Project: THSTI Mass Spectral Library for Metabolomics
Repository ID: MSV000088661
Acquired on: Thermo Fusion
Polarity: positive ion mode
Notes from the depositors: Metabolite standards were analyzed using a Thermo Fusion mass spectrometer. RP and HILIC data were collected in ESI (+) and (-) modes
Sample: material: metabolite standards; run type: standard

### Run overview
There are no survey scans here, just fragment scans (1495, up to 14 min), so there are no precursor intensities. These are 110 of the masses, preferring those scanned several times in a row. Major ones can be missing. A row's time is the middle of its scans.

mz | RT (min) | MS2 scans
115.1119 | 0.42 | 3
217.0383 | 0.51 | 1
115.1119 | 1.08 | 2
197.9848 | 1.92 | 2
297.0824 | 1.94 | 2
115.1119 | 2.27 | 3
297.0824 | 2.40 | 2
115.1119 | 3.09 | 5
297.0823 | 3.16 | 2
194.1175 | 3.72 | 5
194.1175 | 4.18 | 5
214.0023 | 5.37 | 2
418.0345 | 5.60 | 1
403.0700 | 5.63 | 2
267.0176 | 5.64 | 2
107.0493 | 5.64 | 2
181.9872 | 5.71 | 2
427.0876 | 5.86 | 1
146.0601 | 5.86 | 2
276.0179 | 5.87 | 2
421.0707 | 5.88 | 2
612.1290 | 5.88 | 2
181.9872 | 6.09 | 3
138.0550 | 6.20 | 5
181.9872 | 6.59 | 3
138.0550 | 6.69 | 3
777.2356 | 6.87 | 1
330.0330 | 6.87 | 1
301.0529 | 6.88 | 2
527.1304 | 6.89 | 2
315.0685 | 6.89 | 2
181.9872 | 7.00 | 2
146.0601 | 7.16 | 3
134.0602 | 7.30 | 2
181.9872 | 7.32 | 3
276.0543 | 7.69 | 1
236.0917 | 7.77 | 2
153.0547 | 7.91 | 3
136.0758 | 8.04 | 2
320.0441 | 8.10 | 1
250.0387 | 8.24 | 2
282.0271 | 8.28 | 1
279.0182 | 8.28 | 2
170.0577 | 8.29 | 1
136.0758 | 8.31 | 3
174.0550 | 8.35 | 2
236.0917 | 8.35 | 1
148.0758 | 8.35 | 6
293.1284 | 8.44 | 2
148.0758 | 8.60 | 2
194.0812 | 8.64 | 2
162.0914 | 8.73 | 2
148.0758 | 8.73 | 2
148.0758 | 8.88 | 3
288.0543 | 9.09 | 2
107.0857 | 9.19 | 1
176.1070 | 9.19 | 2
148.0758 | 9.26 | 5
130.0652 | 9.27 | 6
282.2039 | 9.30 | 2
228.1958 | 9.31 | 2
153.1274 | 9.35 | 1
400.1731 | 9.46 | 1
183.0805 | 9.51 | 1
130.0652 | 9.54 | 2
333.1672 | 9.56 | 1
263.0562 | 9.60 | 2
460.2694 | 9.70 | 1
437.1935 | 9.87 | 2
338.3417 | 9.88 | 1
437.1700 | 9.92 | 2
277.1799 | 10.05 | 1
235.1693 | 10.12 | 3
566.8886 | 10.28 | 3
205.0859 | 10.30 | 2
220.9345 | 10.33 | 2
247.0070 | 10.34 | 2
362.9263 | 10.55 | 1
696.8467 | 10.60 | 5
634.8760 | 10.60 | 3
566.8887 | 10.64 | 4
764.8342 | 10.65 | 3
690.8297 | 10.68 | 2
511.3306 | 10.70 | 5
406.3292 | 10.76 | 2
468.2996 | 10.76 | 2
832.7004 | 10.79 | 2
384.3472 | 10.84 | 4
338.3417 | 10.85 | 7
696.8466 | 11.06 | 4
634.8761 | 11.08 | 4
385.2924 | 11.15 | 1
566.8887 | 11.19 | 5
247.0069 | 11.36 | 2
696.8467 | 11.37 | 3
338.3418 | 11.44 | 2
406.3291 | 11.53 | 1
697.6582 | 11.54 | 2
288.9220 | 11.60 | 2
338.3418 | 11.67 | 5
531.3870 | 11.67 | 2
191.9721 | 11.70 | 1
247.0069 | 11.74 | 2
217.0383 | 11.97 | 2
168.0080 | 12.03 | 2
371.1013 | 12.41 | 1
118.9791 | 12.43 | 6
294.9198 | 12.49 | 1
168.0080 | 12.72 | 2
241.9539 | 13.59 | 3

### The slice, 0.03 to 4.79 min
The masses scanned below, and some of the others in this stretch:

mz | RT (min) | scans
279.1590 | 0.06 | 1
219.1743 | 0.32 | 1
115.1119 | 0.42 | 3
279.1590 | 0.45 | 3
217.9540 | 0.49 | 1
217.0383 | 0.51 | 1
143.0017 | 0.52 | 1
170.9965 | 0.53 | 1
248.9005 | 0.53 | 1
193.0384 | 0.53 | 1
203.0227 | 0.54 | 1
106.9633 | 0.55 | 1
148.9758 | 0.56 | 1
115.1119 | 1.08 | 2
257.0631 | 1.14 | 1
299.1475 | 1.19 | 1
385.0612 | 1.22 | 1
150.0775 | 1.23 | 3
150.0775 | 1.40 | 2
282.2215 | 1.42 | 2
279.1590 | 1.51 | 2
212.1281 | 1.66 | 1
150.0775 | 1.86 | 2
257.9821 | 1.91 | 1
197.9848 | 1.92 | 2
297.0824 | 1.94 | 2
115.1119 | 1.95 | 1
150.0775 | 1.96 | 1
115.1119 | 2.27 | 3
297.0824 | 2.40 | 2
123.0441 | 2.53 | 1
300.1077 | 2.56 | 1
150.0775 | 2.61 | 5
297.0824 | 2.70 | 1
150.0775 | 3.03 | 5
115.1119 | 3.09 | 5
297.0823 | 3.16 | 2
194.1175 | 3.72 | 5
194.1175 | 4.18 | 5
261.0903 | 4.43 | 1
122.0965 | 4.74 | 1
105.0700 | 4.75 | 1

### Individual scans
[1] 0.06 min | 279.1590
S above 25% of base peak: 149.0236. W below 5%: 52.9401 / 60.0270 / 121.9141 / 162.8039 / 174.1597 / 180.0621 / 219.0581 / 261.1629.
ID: C16H23O4+; most likely C16H22O4 as [M+H]+. No structure assigned. (p = 0.95). Likely class: Benzene and substituted derivatives.
Peak assignments:
- m/z 149.0236 C8H5O3+ (loss of C8H18O)
Ranked candidates for C16H22O4 [M+H]+:
- Dibutyl phthalate, CCCCOC(=O)c1ccccc1C(=O)OCCCC: 0.34
- Diisobutyl phthalate, CC(C)COC(=O)c1ccccc1C(=O)OCC(C)C: 0.07
- Octyl hydrogen phthalate, CCCCCCCCOC(=O)c1ccccc1C(=O)O: 0.06
- MEHP, CCCCC(CC)COC(=O)c1ccccc1C(=O)O: 0.04
- none of these: 0.49

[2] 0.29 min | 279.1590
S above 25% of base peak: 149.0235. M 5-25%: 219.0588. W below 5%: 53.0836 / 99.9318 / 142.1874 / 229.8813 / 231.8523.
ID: C16H23O4+; most likely C16H22O4 as [M+H]+. No structure assigned. (p = 0.95).
Peak assignments:
- m/z 149.0235 C8H5O3+ (loss of C8H18O)
Ranked candidates for C16H22O4 [M+H]+:
- Diisobutyl phthalate, CC(C)COC(=O)c1ccccc1C(=O)OCC(C)C: 0.23
- Dibutyl phthalate, CCCCOC(=O)c1ccccc1C(=O)OCCCC: 0.06
- Octyl hydrogen phthalate, CCCCCCCCOC(=O)c1ccccc1C(=O)O: 0.06
- none of these: 0.65

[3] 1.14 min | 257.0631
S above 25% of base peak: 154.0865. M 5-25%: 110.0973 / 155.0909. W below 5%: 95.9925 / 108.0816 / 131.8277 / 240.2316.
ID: Unknown.

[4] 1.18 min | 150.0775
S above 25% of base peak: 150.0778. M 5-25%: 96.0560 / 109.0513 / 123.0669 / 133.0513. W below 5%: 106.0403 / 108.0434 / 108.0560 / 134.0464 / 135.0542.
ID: Putatively 3-methyladenine (C6H7N5, [M+H]+): Cn1cnc(N)c2ncnc1-2 The spectrum does not separate it from Cn1cnc(=N)c2[nH]cnc21.
Peak assignments:
- m/z 96.0560 C4H6N3+ (loss of C2H2N2)
- m/z 106.0403 C5H4N3+ (loss of CH4N2)
- m/z 108.0434 C4H4N4+•
- m/z 108.0560 C5H6N3+ (loss of CH2N2)
- m/z 109.0513 C4H5N4+ (loss of C2H3N)
- m/z 123.0669 C5H7N4+ (loss of HCN)
- m/z 133.0513 C6H5N4+ (loss of NH3)
- m/z 134.0464 C5H4N5+ (loss of CH4)
- m/z 150.0778 precursor

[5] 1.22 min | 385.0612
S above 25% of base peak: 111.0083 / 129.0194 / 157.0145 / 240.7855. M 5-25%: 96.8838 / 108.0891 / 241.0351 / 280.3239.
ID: Tentative composition C12H17O14+. (p = 0.74).
Peak assignments:
- m/z 111.0083 C5H3O3+
- m/z 129.0194 C5H5O4+
- m/z 157.0145 C6H5O5+
- m/z 241.0351 C10H9O7+
Ranked candidates for C12H16O14 [M+H]+:
- O=C(O)CC(O)(CC(=O)OC(C(=O)O)C(O)C(O)C(O)C(=O)O)C(=O)O: 0.42
- none of these: 0.58

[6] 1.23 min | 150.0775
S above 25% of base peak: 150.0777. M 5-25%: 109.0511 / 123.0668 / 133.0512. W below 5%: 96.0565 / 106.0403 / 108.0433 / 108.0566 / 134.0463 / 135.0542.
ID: Neutral formula C6H7N5 ([M+H]+); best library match 3-methyladenine, SMILES Nc1ncn(C)c2ncnc1-2. Alternative with the same formula: Cn1cnc(=N)c2[nH]cnc21.
Peak assignments:
- m/z 96.0565 C4H6N3+ (loss of C2H2N2)
- m/z 106.0403 C5H4N3+ (loss of CH4N2)
- m/z 108.0433 C4H4N4+•
- m/z 108.0566 C5H6N3+ (loss of CH2N2)
- m/z 109.0511 C4H5N4+ (loss of C2H3N)
- m/z 123.0668 C5H7N4+ (loss of HCN)
- m/z 133.0512 C6H5N4+ (loss of NH3)
- m/z 134.0463 C5H4N5+ (loss of CH4)
- m/z 150.0777 precursor

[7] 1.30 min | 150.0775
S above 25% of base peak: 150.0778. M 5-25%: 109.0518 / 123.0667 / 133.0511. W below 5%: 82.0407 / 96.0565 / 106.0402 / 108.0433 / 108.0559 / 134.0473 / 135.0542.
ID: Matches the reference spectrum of 3-methyladenine. Formula C6H7N5, ion [M+H]+, structure Cn1cnc(N)c2ncnc1-2. Could also be Cn1cnc(=N)c2[nH]cnc21.
Peak assignments:
- m/z 82.0407 C3H4N3+ (loss of C3H4N2)
- m/z 96.0565 C4H6N3+ (loss of C2H2N2)
- m/z 106.0402 C5H4N3+ (loss of CH4N2)
- m/z 108.0433 C4H4N4+•
- m/z 108.0559 C5H6N3+ (loss of CH2N2)
- m/z 109.0518 C4H5N4+ (loss of C2H3N)
- m/z 123.0667 C5H7N4+ (loss of HCN)
- m/z 133.0511 C6H5N4+ (loss of NH3)
- m/z 134.0473 C5H4N5+ (loss of CH4)
- m/z 150.0778 precursor

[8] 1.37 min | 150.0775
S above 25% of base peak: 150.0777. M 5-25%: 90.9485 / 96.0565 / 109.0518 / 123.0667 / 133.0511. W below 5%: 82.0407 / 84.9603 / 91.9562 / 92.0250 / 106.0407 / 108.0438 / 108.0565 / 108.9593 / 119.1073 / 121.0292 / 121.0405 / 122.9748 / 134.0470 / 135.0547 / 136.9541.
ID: The ion is C6H8N5+. (p = 1.00). Likely class: Imidazopyrimidines.
Peak assignments:
- m/z 82.0407 C3H4N3+ (loss of C3H4N2)
- m/z 92.0250 C4H2N3+ (loss of C2H6N2)
- m/z 96.0565 C4H6N3+ (loss of C2H2N2)
- m/z 106.0407 C5H4N3+ (loss of CH4N2)
- m/z 108.0565 C5H6N3+ (loss of CH2N2)
- m/z 109.0518 C4H5N4+ (loss of C2H3N)
- m/z 123.0667 C5H7N4+ (loss of HCN)
- m/z 133.0511 C6H5N4+ (loss of NH3)
- m/z 134.0470 C5H4N5+ (loss of CH4)
- m/z 150.0777 precursor

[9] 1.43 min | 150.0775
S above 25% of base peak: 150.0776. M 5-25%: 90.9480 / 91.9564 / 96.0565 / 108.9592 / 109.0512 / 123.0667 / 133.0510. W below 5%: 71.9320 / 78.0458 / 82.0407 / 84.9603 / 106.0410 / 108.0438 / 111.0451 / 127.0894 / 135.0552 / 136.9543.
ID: The ion is C6H8N5+. (p = 1.00). Likely class: Imidazopyrimidines.
Peak assignments:
- m/z 82.0407 C3H4N3+ (loss of C3H4N2)
- m/z 96.0565 C4H6N3+ (loss of C2H2N2)
- m/z 106.0410 C5H4N3+ (loss of CH4N2)
- m/z 109.0512 C4H5N4+ (loss of C2H3N)
- m/z 123.0667 C5H7N4+ (loss of HCN)
- m/z 133.0510 C6H5N4+ (loss of NH3)
- m/z 150.0776 precursor

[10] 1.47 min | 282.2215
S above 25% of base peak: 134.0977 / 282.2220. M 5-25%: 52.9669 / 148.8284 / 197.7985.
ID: C20H28N+; most likely C20H27N as [M+H]+. No structure assigned. (p = 0.90).
Peak assignments:
- m/z 134.0977 C9H12N+ (loss of C11H16)
- m/z 282.2220 precursor

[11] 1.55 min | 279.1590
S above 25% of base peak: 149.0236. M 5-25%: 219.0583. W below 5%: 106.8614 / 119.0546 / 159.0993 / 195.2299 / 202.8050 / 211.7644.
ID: C16H23O4+; most likely C16H22O4 as [M+H]+. No structure assigned. (p = 0.95). Likely class: Benzene and substituted derivatives.
Peak assignments:
- m/z 149.0236 C8H5O3+ (loss of C8H18O)

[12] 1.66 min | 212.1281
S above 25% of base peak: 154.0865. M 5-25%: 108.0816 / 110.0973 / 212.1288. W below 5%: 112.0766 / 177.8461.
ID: C11H18NO3+; most likely C11H17NO3 as [M+H]+. No structure assigned. (p = 0.85).
Peak assignments:
- m/z 108.0816 C7H10N+ (loss of C4H8O3)
- m/z 110.0973 C7H12N+ (loss of C4H6O3)
- m/z 154.0865 C8H12NO2+ (loss of C3H6O)
- m/z 212.1288 precursor

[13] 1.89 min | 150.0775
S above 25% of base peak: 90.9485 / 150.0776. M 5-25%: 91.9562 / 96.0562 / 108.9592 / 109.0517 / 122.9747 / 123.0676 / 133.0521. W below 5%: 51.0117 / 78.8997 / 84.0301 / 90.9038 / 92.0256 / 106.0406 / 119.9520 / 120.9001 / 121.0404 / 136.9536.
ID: C6H8N5+; most likely C6H7N5 as [M+H]+. No structure assigned.

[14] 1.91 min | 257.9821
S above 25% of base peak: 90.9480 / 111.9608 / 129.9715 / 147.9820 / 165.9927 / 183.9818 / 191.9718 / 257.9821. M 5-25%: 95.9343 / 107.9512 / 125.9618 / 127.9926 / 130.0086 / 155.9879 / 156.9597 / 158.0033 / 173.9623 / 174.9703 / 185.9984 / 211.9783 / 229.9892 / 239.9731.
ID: Losses from the precursor: H2O to 239.9731, CH2O2 to 211.9783, C2H2O3 to 183.9818. Formula candidates: C7H4N3O6S+ 0.14.

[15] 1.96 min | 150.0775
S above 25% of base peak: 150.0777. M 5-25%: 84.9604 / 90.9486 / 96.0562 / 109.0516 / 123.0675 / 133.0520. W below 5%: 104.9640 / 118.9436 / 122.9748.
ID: The ion is C6H8N5+. (p = 0.99).
Peak assignments:
- m/z 96.0562 C4H6N3+ (loss of C2H2N2)
- m/z 109.0516 C4H5N4+ (loss of C2H3N)
- m/z 123.0675 C5H7N4+ (loss of HCN)
- m/z 133.0520 C6H5N4+ (loss of NH3)
- m/z 150.0777 precursor

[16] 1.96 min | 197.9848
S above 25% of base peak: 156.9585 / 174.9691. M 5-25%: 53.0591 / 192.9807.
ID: Reads as inorganic or metal-containing ion. (p = 0.65)

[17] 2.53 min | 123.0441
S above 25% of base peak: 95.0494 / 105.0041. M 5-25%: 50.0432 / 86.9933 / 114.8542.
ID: C7H7O2+; most likely C7H6O2 as [M+H]+. No structure assigned. (p = 0.90).
Peak assignments:
- m/z 95.0494 C6H7O+ (loss of CO)
Ranked candidates for C7H6O2 [M+H]+:
- 4-hydroxybenzaldehyde, O=Cc1ccc(O)cc1: 0.35
- none of these: 0.65

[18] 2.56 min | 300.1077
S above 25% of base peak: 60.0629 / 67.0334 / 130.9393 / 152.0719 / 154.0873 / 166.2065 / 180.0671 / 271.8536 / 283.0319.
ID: Tentative composition C13H18NO7+.

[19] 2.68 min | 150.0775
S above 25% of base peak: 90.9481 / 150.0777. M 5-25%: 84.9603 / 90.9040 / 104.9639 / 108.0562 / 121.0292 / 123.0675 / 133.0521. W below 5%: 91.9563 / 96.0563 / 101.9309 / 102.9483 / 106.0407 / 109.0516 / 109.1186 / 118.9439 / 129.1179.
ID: The ion is C6H8N5+.

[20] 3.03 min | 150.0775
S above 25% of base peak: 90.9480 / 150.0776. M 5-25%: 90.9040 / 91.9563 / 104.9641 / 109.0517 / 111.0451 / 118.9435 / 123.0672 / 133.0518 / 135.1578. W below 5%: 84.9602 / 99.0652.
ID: The ion is C6H8N5+.

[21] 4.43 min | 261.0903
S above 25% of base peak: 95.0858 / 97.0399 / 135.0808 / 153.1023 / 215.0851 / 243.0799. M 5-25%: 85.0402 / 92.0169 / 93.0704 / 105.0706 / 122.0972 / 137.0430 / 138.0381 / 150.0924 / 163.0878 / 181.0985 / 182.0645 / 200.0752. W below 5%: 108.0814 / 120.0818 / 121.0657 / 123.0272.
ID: C10H17N2O4S+; most likely C10H16N2O4S as [M+H]+. No structure assigned. (p = 0.97). Likely class: Biotin and derivatives.
Peak assignments:
- m/z 85.0402 C3H5N2O+ (loss of C7H12O3S)
- m/z 92.0169 C2H6NOS+ (loss of C8H11NO3)
- m/z 93.0704 C7H9+ (loss of C3H8N2O4S)
- m/z 95.0858 C7H11+ (loss of C3H6N2O4S)
- m/z 97.0399 C4H5N2O+ (loss of C6H12O3S)
- m/z 105.0706 C8H9+ (loss of C2H8N2O4S)
- m/z 108.0814 C7H10N+ (loss of C3H7NO4S)
- m/z 120.0818 C8H10N+ (loss of C2H7NO4S)
- m/z 121.0657 C8H9O+ (loss of C2H8N2O3S)
- m/z 122.0972 C8H12N+ (loss of C2H5NO4S)
- m/z 123.0272 C7H7S+ (loss of C3H10N2O4)
- m/z 135.0808 C9H11O+ (loss of CH6N2O3S)
- m/z 137.0430 C8H9S+ (loss of C2H8N2O4)
- m/z 138.0381 C7H8NS+ (loss of C3H9NO4)
- m/z 150.0924 C9H12NO+ (loss of CH5NO3S)
- m/z 153.1023 C8H13N2O+ (loss of C2H4O3S)
- m/z 163.0878 C9H11N2O+
- m/z 181.0985 C9H13N2O2+ (loss of CH4O2S)
- m/z 182.0645 C9H12NOS+ (loss of CH5NO3)
- m/z 200.0752 C9H14NO2S+ (loss of CH3NO2)
- m/z 215.0851 C9H15N2O2S+ (loss of CH2O2)
- m/z 243.0799 C10H15N2O3S+ (loss of H2O)
Ranked candidates for C10H16N2O4S [M+H]+:
- Biotin sulfoxide, O=C(O)CCCCC1C2NC(=O)NC2C[S+]1[O-]: 0.46
- none of these: 0.54

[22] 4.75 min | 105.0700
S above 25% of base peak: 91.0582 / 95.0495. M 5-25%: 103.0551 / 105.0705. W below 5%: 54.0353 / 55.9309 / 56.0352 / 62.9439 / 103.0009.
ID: The ion is C8H9+. Possibly formed in the source. Some main peaks are unassigned, so the spectrum may be mixed.

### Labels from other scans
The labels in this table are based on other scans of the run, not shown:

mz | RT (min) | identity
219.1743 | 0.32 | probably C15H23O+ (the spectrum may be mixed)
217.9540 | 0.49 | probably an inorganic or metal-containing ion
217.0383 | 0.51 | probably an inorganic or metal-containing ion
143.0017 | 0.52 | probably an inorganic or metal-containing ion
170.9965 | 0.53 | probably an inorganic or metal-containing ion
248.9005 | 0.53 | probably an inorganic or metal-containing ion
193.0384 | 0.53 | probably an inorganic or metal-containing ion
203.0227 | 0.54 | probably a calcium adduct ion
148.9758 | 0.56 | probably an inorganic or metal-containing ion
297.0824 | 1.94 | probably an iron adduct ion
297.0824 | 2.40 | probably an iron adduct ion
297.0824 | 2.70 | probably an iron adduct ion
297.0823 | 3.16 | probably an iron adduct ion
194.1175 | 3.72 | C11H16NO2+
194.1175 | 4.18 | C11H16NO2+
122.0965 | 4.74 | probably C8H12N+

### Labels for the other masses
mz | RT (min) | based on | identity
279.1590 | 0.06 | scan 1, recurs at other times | probably C16H22O4 [M+H]+ (perhaps background, or a peak's tail)
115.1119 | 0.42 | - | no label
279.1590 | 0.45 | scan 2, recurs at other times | probably C16H22O4 [M+H]+ (perhaps background, or a peak's tail)
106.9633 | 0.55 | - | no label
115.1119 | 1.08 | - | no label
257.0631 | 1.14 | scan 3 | no label
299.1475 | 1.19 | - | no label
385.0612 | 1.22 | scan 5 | tentatively C12H17O14+
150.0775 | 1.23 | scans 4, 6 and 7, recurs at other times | putatively 3-methyladenine or an isomer, C6H7N5 [M+H]+ (perhaps background, or a peak's tail)
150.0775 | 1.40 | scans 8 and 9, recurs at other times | C6H8N5+ (perhaps background, or a peak's tail)
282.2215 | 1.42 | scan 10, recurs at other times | probably C20H27N [M+H]+ (perhaps background, or a peak's tail)
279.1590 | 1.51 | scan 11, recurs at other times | probably C16H22O4 [M+H]+ (perhaps background, or a peak's tail)
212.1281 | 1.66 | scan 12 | probably C11H17NO3 [M+H]+
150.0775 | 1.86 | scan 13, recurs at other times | probably C6H7N5 [M+H]+ (perhaps background, or a peak's tail)
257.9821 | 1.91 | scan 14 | no label
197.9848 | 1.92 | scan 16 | probably an inorganic or metal-containing ion
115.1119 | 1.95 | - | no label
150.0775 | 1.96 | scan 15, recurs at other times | C6H8N5+ (perhaps background, or a peak's tail)
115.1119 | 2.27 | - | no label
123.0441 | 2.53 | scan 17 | probably C7H6O2 [M+H]+
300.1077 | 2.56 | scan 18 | tentatively C13H18NO7+
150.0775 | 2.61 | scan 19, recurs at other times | probably C6H8N5+ (perhaps background, or a peak's tail)
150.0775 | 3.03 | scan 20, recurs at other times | probably C6H8N5+ (perhaps background, or a peak's tail)
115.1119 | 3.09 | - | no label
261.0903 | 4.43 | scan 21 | probably C10H16N2O4S [M+H]+
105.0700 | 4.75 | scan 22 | probably C8H9+ (the spectrum may be mixed)